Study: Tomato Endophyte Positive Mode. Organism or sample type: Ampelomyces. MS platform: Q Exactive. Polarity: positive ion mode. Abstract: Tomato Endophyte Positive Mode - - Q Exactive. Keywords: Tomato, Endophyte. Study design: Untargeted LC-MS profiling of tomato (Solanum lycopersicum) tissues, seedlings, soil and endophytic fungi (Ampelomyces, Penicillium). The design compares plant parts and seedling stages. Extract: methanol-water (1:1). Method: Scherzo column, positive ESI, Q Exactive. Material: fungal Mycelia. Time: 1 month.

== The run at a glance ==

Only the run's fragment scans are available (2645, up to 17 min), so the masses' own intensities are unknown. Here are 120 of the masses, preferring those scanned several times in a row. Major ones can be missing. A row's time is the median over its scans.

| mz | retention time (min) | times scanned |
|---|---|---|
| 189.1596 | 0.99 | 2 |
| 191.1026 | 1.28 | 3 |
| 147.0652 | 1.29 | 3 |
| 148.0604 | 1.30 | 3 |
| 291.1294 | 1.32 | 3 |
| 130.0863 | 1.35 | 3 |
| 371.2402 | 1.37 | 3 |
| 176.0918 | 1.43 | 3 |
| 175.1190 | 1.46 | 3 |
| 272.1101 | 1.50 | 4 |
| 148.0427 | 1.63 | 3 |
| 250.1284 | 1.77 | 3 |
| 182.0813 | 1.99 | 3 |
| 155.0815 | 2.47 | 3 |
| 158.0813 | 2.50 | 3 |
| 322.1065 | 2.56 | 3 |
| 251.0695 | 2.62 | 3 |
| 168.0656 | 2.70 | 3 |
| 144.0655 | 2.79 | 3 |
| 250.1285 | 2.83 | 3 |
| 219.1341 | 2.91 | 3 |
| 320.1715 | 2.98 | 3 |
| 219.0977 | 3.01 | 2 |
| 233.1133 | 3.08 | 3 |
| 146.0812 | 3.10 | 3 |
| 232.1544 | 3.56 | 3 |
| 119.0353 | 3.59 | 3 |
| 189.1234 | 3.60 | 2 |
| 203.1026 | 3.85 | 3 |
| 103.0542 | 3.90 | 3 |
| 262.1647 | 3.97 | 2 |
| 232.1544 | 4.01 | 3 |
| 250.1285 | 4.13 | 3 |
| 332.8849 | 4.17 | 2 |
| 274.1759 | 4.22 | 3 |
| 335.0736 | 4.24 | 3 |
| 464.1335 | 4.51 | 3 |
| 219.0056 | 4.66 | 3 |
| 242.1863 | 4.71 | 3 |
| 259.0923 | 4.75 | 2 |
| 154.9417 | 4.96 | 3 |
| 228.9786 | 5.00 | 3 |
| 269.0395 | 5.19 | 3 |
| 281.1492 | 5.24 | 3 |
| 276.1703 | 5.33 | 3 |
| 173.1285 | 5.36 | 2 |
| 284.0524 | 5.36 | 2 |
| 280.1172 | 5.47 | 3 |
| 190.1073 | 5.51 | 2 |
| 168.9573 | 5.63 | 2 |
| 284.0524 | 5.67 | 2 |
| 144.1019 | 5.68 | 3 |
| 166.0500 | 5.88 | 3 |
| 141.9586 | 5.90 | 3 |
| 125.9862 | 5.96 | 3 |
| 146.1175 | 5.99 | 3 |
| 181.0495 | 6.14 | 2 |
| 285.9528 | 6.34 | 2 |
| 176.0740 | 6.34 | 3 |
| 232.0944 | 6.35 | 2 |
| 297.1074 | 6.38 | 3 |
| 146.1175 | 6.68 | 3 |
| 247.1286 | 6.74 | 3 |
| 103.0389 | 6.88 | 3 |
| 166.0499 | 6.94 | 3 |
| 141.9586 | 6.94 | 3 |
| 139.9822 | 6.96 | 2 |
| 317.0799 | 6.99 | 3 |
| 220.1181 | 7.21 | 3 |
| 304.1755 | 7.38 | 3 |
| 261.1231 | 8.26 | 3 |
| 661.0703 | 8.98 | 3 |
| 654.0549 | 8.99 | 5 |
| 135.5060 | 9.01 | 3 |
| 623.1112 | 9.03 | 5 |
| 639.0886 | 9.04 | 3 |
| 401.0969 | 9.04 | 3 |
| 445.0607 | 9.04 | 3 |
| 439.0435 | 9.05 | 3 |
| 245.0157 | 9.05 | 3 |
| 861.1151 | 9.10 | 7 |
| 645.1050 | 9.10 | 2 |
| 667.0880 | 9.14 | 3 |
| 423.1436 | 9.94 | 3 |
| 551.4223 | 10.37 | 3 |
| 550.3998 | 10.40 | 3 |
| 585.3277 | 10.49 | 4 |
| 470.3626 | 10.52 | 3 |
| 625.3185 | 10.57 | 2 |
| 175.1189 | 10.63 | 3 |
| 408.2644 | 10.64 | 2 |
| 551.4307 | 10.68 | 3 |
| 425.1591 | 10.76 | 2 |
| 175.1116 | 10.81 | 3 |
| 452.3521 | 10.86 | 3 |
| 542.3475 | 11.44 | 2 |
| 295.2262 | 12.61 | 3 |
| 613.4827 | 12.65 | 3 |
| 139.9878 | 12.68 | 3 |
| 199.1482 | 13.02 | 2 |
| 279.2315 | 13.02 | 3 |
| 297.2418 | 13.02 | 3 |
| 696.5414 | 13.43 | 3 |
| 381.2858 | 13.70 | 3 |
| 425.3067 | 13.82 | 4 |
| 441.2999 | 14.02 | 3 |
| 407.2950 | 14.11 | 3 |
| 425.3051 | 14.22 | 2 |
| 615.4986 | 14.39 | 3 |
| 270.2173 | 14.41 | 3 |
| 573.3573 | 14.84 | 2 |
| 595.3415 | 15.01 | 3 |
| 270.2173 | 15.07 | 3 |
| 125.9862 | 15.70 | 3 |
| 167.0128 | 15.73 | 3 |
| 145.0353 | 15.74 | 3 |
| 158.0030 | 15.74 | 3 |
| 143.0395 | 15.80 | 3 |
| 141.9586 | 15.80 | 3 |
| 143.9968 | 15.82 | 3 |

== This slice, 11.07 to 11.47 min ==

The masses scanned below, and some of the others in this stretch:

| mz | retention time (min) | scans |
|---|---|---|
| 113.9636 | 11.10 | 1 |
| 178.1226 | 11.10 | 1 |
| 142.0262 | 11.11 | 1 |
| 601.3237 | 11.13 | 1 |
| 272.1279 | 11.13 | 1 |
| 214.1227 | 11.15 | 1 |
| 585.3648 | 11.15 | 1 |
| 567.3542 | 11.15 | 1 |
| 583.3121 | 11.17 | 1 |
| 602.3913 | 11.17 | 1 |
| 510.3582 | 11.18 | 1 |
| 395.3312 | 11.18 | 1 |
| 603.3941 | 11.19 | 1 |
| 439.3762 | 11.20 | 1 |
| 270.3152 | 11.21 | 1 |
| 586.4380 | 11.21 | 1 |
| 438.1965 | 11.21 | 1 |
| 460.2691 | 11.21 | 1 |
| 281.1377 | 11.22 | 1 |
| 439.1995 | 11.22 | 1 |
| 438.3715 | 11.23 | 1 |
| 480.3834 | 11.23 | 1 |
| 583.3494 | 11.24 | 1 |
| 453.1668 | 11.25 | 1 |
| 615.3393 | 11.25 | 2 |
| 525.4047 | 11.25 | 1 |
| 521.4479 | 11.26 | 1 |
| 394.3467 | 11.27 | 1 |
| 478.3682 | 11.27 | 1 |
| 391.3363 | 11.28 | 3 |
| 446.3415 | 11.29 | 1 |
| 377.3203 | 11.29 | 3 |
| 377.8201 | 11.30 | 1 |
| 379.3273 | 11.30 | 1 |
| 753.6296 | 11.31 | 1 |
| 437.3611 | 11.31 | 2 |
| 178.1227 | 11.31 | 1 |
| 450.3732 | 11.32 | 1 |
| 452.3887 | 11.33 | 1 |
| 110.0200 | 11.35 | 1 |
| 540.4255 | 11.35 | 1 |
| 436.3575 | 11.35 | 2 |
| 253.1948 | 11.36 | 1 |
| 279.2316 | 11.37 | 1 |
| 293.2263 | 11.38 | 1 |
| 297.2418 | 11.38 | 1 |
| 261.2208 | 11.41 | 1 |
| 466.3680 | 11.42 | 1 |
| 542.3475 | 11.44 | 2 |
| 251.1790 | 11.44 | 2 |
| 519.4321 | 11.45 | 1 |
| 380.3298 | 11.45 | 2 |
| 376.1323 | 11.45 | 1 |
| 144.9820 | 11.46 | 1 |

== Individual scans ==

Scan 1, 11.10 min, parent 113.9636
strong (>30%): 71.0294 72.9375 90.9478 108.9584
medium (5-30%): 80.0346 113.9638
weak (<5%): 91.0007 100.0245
Likely iron adduct ion: FeC2H4NO+. Estimated probability 0.97.

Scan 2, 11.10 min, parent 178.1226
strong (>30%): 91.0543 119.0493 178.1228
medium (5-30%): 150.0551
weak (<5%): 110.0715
Ion formula C11H16NO+; adduct and structure open. Estimated probability 1.00.
Structure candidates for C11H16NO [M]+, most likely first: [(E)-2-(4-hydroxyphenyl)ethenyl]-trimethylazanium, C[N+](C)(C)C=Cc1ccc(O)cc1: 12%; trimethyl(phenacyl)azanium, C[N+](C)(C)CC(=O)c1ccccc1: 10%; trimethyl-(4-methylbenzoyl)azanium, Cc1ccc(C(=O)[N+](C)(C)C)cc1: 6%; (2-formylphenyl)methyl-trimethylazanium, C[N+](C)(C)Cc1ccccc1C=O: 5%; none of these: 67%
Peak formulas, by exact mass: 91.0543: C7H7+ (loss of C4H9NO); 119.0493: C8H7O+ (loss of C3H9N); 178.1228: precursor

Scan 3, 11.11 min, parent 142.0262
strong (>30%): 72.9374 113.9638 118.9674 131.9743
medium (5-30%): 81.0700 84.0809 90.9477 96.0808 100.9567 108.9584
Reads as inorganic or metal-containing ion. Estimated probability 0.80.

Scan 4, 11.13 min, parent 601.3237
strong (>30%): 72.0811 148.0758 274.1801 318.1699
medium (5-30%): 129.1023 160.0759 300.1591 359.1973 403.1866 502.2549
Small ions: 129.1023 C6H13N2O+, 72.0811 C4H10N+.

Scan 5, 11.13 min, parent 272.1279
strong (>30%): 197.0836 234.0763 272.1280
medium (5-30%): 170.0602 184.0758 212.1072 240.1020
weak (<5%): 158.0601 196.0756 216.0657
Ion formula probably C16H18NO3+. Estimated probability 0.79.
Peak formulas, by exact mass: 158.0601: C10H8NO+; 170.0602: C11H8NO+; 184.0758: C12H10NO+ (loss of C4H8O2); 196.0756: C13H10NO+ (loss of C3H8O2); 197.0836: C13H11NO+•; 212.1072: C14H14NO+ (loss of C2H4O2); 216.0657: C12H10NO3+ (loss of C4H8); 240.1020: C15H14NO2+ (loss of CH4O); 272.1280: precursor

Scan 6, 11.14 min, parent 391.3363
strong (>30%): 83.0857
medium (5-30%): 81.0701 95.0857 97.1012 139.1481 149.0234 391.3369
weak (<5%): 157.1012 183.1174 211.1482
Ion formula probably C29H43+. Estimated probability 0.78.
Peak formulas, by exact mass: 81.0701: C6H9+; 83.0857: C6H11+; 95.0857: C7H11+; 97.1012: C7H13+; 139.1481: C10H19+; 157.1012: C12H13+; 183.1174: C14H15+; 211.1482: C16H19+; 391.3369: precursor

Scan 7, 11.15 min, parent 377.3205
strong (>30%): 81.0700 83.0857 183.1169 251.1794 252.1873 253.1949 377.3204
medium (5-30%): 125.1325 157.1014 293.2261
Ion formula C28H41+; adduct and structure open. Estimated probability 0.94. Likely class: Steroids and steroid derivatives.
Structure candidates, most likely first: CC(C)C(C)C=CC(C)C1CCC2C3=CC=C4C=CCCC4(C)C3=CCC21C as [M+H]+: 10%; 1alpha-hydroxyvitamin D2, C=C1C(=CC=C2CCCC3(C)C2CCC3C(C)C=CC(C)C(C)C)CC(O)CC1O as [M+H-2H2O]+: 3%; none of these: 87%
Peak formulas, by exact mass: 81.0700: C6H9+; 83.0857: C6H11+; 125.1325: C9H17+; 157.1014: C12H13+; 183.1169: C14H15+; 251.1794: C19H23+; 252.1873: C19H24+•; 253.1949: C19H25+; 293.2261: C22H29+ (loss of C6H12); 377.3204: precursor

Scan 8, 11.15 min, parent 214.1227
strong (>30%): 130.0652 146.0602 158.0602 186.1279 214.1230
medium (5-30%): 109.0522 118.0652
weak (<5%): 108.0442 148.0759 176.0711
Ion C14H16NO+, likely [M+H]+ of C14H15NO; structure open. Estimated probability 0.81.
Peak formulas, by exact mass: 108.0442: C6H6NO+; 109.0522: C6H7NO+•; 118.0652: C8H8N+ (loss of C6H8O); 130.0652: C9H8N+ (loss of C5H8O); 146.0602: C9H8NO+ (loss of C5H8); 148.0759: C9H10NO+ (loss of C5H6); 158.0602: C10H8NO+ (loss of C4H8); 186.1279: C13H16N+ (loss of CO); 214.1230: precursor

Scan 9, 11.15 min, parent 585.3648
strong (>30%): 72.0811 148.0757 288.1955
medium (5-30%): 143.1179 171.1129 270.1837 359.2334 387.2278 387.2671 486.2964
Ion formula probably C32H49N4O6+. Estimated probability 0.50.
Peak formulas, by exact mass: 72.0811: C4H10N+; 143.1179: C7H15N2O+; 148.0757: C9H10NO+; 171.1129: C8H15N2O2+; 288.1955: C18H26NO2+; 359.2334: C21H31N2O3+; 387.2278: C22H31N2O4+; 486.2964: C27H40N3O5+ (loss of C5H9NO)

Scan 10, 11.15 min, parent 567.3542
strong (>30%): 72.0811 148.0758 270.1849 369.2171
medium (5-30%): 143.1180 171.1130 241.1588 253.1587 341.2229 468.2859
Small ions: 171.1130 C8H15N2O2+, 143.1180 C7H15N2O+, 72.0811 C4H10N+.

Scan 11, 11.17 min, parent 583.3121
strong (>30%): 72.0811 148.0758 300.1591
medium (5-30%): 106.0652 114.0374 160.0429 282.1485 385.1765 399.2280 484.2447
Ion formula probably C31H43N4O7+. Estimated probability 0.53.
Peak formulas, by exact mass: 72.0811: C4H10N+; 106.0652: C7H8N+; 148.0758: C9H10NO+; 282.1485: C18H20NO2+; 300.1591: C18H22NO3+; 385.1765: C21H25N2O5+; 399.2280: C23H31N2O4+; 484.2447: C26H34N3O6+ (loss of C5H9NO)

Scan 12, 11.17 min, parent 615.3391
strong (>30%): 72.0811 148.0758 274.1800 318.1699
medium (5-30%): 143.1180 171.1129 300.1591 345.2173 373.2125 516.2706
Ion formula probably C32H47N4O8+. Estimated probability 0.50.
Peak formulas, by exact mass: 72.0811: C4H10N+; 143.1180: C7H15N2O+; 148.0758: C9H10NO+; 171.1129: C8H15N2O2+; 274.1800: C17H24NO2+; 300.1591: C18H22NO3+; 318.1699: C18H24NO4+; 345.2173: C20H29N2O3+; 373.2125: C21H29N2O4+; 516.2706: C27H38N3O7+ (loss of C5H9NO)

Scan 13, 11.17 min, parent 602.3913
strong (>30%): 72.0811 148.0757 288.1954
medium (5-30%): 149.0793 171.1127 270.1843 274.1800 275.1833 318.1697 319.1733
Small ions: 72.0811 C4H10N+.

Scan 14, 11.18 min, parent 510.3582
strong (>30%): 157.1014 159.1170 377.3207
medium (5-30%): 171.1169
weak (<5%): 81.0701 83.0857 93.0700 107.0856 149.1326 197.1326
Ion formula probably C32H48NO4+. Estimated probability 0.88.
Peak formulas, by exact mass: 83.0857: C6H11+; 93.0700: C7H9+; 107.0856: C8H11+; 149.1326: C11H17+; 157.1014: C12H13+; 159.1170: C12H15+; 171.1169: C13H15+; 377.3207: C28H41+

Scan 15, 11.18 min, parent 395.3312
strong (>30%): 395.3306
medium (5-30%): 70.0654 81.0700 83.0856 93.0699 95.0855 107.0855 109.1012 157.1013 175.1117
Small ions: 157.1013 C12H13+, 109.1012 C8H13+, 107.0855 C8H11+, 95.0855 C7H11+, 93.0699 C7H9+, 83.0856 C6H11+, 81.0700 C6H9+, 70.0654 C4H8N+. Commonly read as 70.0654 (proline immonium), though other structures fit.

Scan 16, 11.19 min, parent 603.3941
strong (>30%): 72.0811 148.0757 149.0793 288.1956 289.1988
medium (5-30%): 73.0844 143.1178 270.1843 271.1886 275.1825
Small ions: 143.1178 C7H15N2O+, 72.0811 C4H10N+.

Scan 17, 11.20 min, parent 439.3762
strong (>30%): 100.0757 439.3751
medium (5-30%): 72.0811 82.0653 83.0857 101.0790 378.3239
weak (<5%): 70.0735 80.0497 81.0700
Small ions: 100.0757 C5H10NO+, 83.0857 C6H11+, 82.0653 C5H8N+, 72.0811 C4H10N+.

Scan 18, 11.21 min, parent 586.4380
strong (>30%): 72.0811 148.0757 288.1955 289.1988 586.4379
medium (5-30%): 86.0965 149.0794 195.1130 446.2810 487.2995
Small ions: 86.0965 C5H12N+, 72.0811 C4H10N+. Commonly read as 86.0965 (leucine or isoleucine immonium), though other structures fit.

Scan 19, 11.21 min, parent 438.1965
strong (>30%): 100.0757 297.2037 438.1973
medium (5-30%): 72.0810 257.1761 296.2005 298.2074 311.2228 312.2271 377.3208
Small ions: 100.0757 C5H10NO+, 72.0810 C4H10N+.

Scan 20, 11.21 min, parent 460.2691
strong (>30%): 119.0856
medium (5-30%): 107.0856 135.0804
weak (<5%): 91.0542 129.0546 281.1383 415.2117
Ranked ion formulas (unconfirmed): C26H38NO6+ 0.88. If C26H38NO6+: peaks explained: 415.2117 C24H31O6+, 135.0804 C9H11O+, 119.0856 C9H11+, 107.0856 C8H11+. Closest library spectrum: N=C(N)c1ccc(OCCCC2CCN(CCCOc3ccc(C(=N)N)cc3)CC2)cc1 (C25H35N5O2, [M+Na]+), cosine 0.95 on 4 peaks; too weak to name it.

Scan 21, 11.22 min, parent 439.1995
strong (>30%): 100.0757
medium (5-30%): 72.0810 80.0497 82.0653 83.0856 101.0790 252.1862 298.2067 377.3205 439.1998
Small ions: 100.0757 C5H10NO+, 83.0856 C6H11+, 82.0653 C5H8N+, 80.0497 C5H6N+, 72.0810 C4H10N+.

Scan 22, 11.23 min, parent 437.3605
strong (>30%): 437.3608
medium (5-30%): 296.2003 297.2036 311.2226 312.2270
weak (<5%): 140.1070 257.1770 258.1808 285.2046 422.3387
Ion formula probably C30H46NO+. What was isolated is the M+1 isotope of that ion.

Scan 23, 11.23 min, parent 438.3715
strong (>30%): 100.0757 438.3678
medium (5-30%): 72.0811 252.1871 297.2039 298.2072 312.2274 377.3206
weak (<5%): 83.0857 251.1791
Small ions: 100.0757 C5H10NO+, 83.0857 C6H11+, 72.0811 C4H10N+. Ranked ion formulas (unconfirmed): C30H48NO+ 0.29.

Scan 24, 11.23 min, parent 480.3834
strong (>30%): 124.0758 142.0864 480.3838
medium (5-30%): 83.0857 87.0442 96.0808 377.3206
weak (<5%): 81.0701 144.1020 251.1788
Formula only (level 4): ion C32H50NO2+; adduct uncertain.
Peak formulas, by exact mass: 81.0701: C6H9+; 83.0857: C6H11+; 87.0442: C4H7O2+; 96.0808: C6H10N+; 124.0758: C7H10NO+; 142.0864: C7H12NO2+; 377.3206: C28H41+; 480.3838: precursor

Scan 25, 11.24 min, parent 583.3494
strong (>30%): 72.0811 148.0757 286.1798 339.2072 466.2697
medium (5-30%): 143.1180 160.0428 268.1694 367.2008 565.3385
Neutral losses: H2O to 565.3385. Small ions: 143.1180 C7H15N2O+, 72.0811 C4H10N+. Ranked ion formulas (unconfirmed): C32H47N4O6+ 0.43.

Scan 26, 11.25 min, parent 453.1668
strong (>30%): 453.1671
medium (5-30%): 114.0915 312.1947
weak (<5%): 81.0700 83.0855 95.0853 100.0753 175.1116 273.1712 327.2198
Small ions: 114.0915 C6H12NO+, 95.0853 C7H11+, 83.0855 C6H11+, 81.0700 C6H9+.

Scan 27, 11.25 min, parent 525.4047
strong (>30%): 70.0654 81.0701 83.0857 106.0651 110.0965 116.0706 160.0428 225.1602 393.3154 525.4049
Small ions: 116.0706 C5H10NO2+, 110.0965 C7H12N+, 106.0651 C7H8N+, 83.0857 C6H11+, 81.0701 C6H9+, 70.0654 C4H8N+. Commonly read as 70.0654 (proline immonium), though other structures fit. Ranked ion formulas (unconfirmed): C33H53N2O3+ 0.37.

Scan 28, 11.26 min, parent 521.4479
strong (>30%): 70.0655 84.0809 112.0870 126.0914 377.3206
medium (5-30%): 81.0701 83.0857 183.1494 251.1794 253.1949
Small ions: 126.0914 C7H12NO+, 112.0870 C5H10N3+, 84.0809 C5H10N+, 83.0857 C6H11+, 81.0701 C6H9+, 70.0655 C4H8N+. Commonly read as 84.0809 (lysine or pipecolate immonium), 70.0655 (proline immonium), though other structures fit. Ranked ion formulas (unconfirmed): C35H57N2O+ 0.18.

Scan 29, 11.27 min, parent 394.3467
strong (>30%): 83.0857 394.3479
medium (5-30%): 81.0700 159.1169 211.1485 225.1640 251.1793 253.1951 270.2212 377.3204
Ion formula C28H44N+; adduct and structure open. Estimated probability 0.90. Likely class: Steroids and steroid derivatives.
Peak formulas, by exact mass: 81.0700: C6H9+; 83.0857: C6H11+; 159.1169: C12H15+; 211.1485: C16H19+; 225.1640: C17H21+; 251.1793: C19H23+; 253.1951: C19H25+; 270.2212: C19H28N+; 377.3204: C28H41+ (loss of NH3); 394.3479: precursor

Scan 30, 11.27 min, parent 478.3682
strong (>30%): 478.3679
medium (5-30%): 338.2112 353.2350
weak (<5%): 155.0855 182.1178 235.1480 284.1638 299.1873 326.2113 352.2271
Level 4: C32H47NO2 | [M+H]+.
Peak formulas, by exact mass: 182.1178: C10H16NO2+; 235.1480: C18H19+; 284.1638: C18H22NO2+; 299.1873: C19H25NO2+•; 326.2113: C21H28NO2+; 338.2112: C22H28NO2+; 352.2271: C23H30NO2+; 353.2350: C23H31NO2+•; 478.3679: precursor

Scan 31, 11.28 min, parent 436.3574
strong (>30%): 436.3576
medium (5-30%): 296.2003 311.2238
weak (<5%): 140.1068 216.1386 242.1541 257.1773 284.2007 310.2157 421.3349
Ion formula probably C30H46NO+. Estimated probability 0.76.
Structure candidates for C30H45NO [M+H]+, most likely first: C=C(CCC(C)C1CCN=C2C3=C(CCC21C)C1(C)C=CC(=O)C(C)(C)C1CC3)C(C)C (in silico): 10%; none of these: 90%
Peak formulas, by exact mass: 140.1068: C8H14NO+; 216.1386: C14H18NO+; 242.1541: C16H20NO+; 257.1773: C17H23NO+•; 284.2007: C19H26NO+; 296.2003: C20H26NO+; 310.2157: C21H28NO+; 311.2238: C21H29NO+•; 436.3576: precursor

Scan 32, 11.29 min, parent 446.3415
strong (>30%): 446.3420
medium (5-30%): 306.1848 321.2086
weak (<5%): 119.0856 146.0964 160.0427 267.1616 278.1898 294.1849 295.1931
Ion formula probably C31H44NO+. Estimated probability 0.59.
Peak formulas, by exact mass: 119.0856: C9H11+; 146.0964: C10H12N+; 267.1616: C18H21NO+•; 306.1848: C21H24NO+; 321.2086: C22H27NO+•; 446.3420: precursor

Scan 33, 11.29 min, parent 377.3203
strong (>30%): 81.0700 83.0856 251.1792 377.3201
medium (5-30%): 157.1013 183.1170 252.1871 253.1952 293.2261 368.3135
Ion formula C28H41+; adduct and structure open. Estimated probability 0.94. Likely class: Steroids and steroid derivatives.
Structure candidates, most likely first: CC(C)C(C)C=CC(C)C1CCC2C3=CC=C4C=CCCC4(C)C3=CCC21C as [M+H]+: 10%; 1alpha-hydroxyvitamin D2, C=C1C(=CC=C2CCCC3(C)C2CCC3C(C)C=CC(C)C(C)C)CC(O)CC1O as [M+H-2H2O]+: 3%; none of these: 87%
Peak formulas, by exact mass: 81.0700: C6H9+; 83.0856: C6H11+; 157.1013: C12H13+; 183.1170: C14H15+; 251.1792: C19H23+; 252.1871: C19H24+•; 253.1952: C19H25+; 293.2261: C22H29+ (loss of C6H12); 377.3201: precursor

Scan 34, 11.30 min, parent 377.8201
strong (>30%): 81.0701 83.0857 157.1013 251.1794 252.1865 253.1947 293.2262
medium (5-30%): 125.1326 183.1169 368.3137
Small ions: 157.1013 C12H13+, 125.1326 C9H17+, 83.0857 C6H11+, 81.0701 C6H9+.

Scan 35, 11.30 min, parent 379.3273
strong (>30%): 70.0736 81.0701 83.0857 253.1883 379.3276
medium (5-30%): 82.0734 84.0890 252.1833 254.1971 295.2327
Small ions: 83.0857 C6H11+, 81.0701 C6H9+.

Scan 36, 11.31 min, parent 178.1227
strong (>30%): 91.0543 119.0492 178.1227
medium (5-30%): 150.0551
Ion formula C11H16NO+; adduct and structure open. Estimated probability 1.00.
Structure candidates for C11H16NO [M]+, most likely first: [(E)-2-(4-hydroxyphenyl)ethenyl]-trimethylazanium, C[N+](C)(C)C=Cc1ccc(O)cc1: 12%; trimethyl(phenacyl)azanium, C[N+](C)(C)CC(=O)c1ccccc1: 10%; trimethyl-(4-methylbenzoyl)azanium, Cc1ccc(C(=O)[N+](C)(C)C)cc1: 6%; (2-formylphenyl)methyl-trimethylazanium, C[N+](C)(C)Cc1ccccc1C=O: 5%; none of these: 67%
Peak formulas, by exact mass: 91.0543: C7H7+ (loss of C4H9NO); 119.0492: C8H7O+ (loss of C3H9N); 178.1227: precursor

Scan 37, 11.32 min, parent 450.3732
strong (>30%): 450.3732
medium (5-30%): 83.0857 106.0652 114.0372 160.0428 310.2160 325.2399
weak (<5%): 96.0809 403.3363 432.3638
Neutral losses: H2O to 432.3638. Small ions: 106.0652 C7H8N+, 96.0809 C6H10N+, 83.0857 C6H11+.

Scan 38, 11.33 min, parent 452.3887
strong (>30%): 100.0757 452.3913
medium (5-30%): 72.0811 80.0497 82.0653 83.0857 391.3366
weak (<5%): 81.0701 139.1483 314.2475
Ion formula probably C31H50NO+. Estimated probability 0.53.
Peak formulas, by exact mass: 72.0811: C4H10N+; 80.0497: C5H6N+; 82.0653: C5H8N+; 83.0857: C6H11+; 100.0757: C5H10NO+; 391.3366: C29H43+ (loss of C2H7NO); 452.3913: precursor

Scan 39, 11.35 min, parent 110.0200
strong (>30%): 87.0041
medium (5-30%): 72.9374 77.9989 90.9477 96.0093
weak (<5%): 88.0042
Reads as inorganic or metal-containing ion. Estimated probability 0.92.

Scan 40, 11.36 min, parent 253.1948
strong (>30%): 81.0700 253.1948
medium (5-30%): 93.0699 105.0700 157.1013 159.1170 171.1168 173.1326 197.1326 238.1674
Ion formula C19H25+; adduct and structure open. Estimated probability 0.97.
Structure candidates, most likely first: CC12CCC(O)CC1=CC=C1C2CCC2(C)C(O)CCC12 as [M+H-2H2O]+: 16%; CC12C=CCC1C1CC(O)C3=CC(O)CCC3(C)C1CC2 as [M+H-2H2O]+: 5%; CC12CCC=CC1=CCC1C2=CCC2(C)C(O)CCC12 as [M+H-H2O]+: 4%; CC12CCC=CC1=CC(O)C1C2CCC2(C)C(O)CCC12 as [M+H-2H2O]+ (in silico): 4%; none of these: 71%
Peak formulas, by exact mass: 81.0700: C6H9+; 93.0699: C7H9+; 105.0700: C8H9+; 157.1013: C12H13+ (loss of C7H12); 159.1170: C12H15+ (loss of C7H10); 171.1168: C13H15+ (loss of C6H10); 173.1326: C13H17+ (loss of C6H8); 197.1326: C15H17+ (loss of C4H8); 253.1948: precursor

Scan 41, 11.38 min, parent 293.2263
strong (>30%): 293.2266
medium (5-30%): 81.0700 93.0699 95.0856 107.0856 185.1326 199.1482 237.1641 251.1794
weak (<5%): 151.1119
Ion formula C22H29+; adduct and structure open. Estimated probability 0.90.
Peak formulas, by exact mass: 81.0700: C6H9+; 93.0699: C7H9+; 95.0856: C7H11+; 107.0856: C8H11+; 185.1326: C14H17+; 199.1482: C15H19+ (loss of C7H10); 237.1641: C18H21+ (loss of C4H8); 251.1794: C19H23+ (loss of C3H6); 293.2266: precursor

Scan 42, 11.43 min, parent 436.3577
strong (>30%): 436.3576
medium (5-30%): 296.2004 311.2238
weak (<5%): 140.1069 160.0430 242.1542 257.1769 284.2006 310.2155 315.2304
Ion formula probably C30H46NO+. Estimated probability 0.76.
Structure candidates for C30H45NO [M+H]+, most likely first: C=C(CCC(C)C1CCN=C2C3=C(CCC21C)C1(C)C=CC(=O)C(C)(C)C1CC3)C(C)C (in silico): 10%; none of these: 90%
Peak formulas, by exact mass: 140.1069: C8H14NO+; 242.1542: C16H20NO+; 257.1769: C17H23NO+•; 284.2006: C19H26NO+; 296.2004: C20H26NO+; 310.2155: C21H28NO+; 311.2238: C21H29NO+•; 436.3576: precursor

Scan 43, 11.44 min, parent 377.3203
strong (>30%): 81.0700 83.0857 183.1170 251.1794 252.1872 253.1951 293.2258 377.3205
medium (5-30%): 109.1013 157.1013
Ion formula C28H41+; adduct and structure open. Estimated probability 0.94. Likely class: Steroids and steroid derivatives.
Structure candidates, most likely first: CC(C)C(C)C=CC(C)C1CCC2C3=CC=C4C=CCCC4(C)C3=CCC21C as [M+H]+: 10%; 1alpha-hydroxyvitamin D2, C=C1C(=CC=C2CCCC3(C)C2CCC3C(C)C=CC(C)C(C)C)CC(O)CC1O as [M+H-2H2O]+: 3%; none of these: 87%
Peak formulas, by exact mass: 81.0700: C6H9+; 83.0857: C6H11+; 109.1013: C8H13+; 157.1013: C12H13+; 183.1170: C14H15+; 251.1794: C19H23+; 252.1872: C19H24+•; 253.1951: C19H25+; 293.2258: C22H29+ (loss of C6H12); 377.3205: precursor

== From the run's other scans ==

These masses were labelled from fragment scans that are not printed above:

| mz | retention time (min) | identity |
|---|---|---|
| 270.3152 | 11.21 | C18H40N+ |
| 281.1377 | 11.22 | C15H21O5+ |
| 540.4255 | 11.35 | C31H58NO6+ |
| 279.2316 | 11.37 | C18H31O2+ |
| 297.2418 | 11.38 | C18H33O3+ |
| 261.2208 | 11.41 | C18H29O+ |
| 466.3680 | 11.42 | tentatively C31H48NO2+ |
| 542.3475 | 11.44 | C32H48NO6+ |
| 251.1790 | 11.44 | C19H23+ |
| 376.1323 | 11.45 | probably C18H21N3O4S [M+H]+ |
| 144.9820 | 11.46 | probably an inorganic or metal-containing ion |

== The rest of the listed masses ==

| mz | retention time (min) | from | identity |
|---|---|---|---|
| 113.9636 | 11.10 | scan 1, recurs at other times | probably an iron adduct ion (perhaps background, or a peak's tail) |
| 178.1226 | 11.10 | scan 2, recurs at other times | C11H16NO+ (perhaps background, or a peak's tail) |
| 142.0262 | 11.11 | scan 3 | probably an inorganic or metal-containing ion |
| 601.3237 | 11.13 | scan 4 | unknown |
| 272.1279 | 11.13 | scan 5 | tentatively C16H18NO3+ |
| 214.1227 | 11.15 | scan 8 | probably C14H15NO [M+H]+ |
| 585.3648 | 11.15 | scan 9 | tentatively C32H49N4O6+ |
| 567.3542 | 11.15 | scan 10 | unknown |
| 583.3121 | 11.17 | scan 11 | tentatively C31H43N4O7+ |
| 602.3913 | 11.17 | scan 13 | unknown |
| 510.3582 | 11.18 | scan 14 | tentatively C32H48NO4+ |
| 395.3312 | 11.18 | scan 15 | unknown |
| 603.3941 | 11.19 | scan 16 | unknown |
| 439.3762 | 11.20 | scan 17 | unknown |
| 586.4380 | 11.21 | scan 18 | unknown |
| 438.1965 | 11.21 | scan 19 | unknown |
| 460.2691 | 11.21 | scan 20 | unknown |
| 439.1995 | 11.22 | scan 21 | unknown |
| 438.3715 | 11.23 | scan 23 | unknown |
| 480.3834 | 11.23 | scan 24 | C32H50NO2+ |
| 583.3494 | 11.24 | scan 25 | unknown |
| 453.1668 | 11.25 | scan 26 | unknown |
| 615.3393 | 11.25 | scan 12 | tentatively C32H47N4O8+ |
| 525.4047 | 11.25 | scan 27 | unknown |
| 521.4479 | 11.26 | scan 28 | unknown |
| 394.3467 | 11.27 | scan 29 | C28H44N+ |
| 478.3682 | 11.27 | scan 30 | probably C32H47NO2 [M+H]+ |
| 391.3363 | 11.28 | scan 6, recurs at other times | tentatively C29H43+ (perhaps background, or a peak's tail) |
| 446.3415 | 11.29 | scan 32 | tentatively C31H44NO+ |
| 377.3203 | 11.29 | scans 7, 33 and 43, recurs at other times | C28H41+ (perhaps background, or a peak's tail) |
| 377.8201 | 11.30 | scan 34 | unknown |
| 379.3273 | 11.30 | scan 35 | unknown |
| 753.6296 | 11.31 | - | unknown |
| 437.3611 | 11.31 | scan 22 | perhaps an isotope peak of C30H46NO+ |
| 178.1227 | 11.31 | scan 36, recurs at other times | C11H16NO+ (perhaps background, or a peak's tail) |
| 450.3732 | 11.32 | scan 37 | unknown |
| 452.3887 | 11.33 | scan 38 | tentatively C31H50NO+ |
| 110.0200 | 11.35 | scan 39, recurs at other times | probably an inorganic or metal-containing ion (perhaps background, or a peak's tail) |
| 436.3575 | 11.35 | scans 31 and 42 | tentatively C30H46NO+ |
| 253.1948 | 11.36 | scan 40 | C19H25+ |
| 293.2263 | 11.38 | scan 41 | C22H29+ |
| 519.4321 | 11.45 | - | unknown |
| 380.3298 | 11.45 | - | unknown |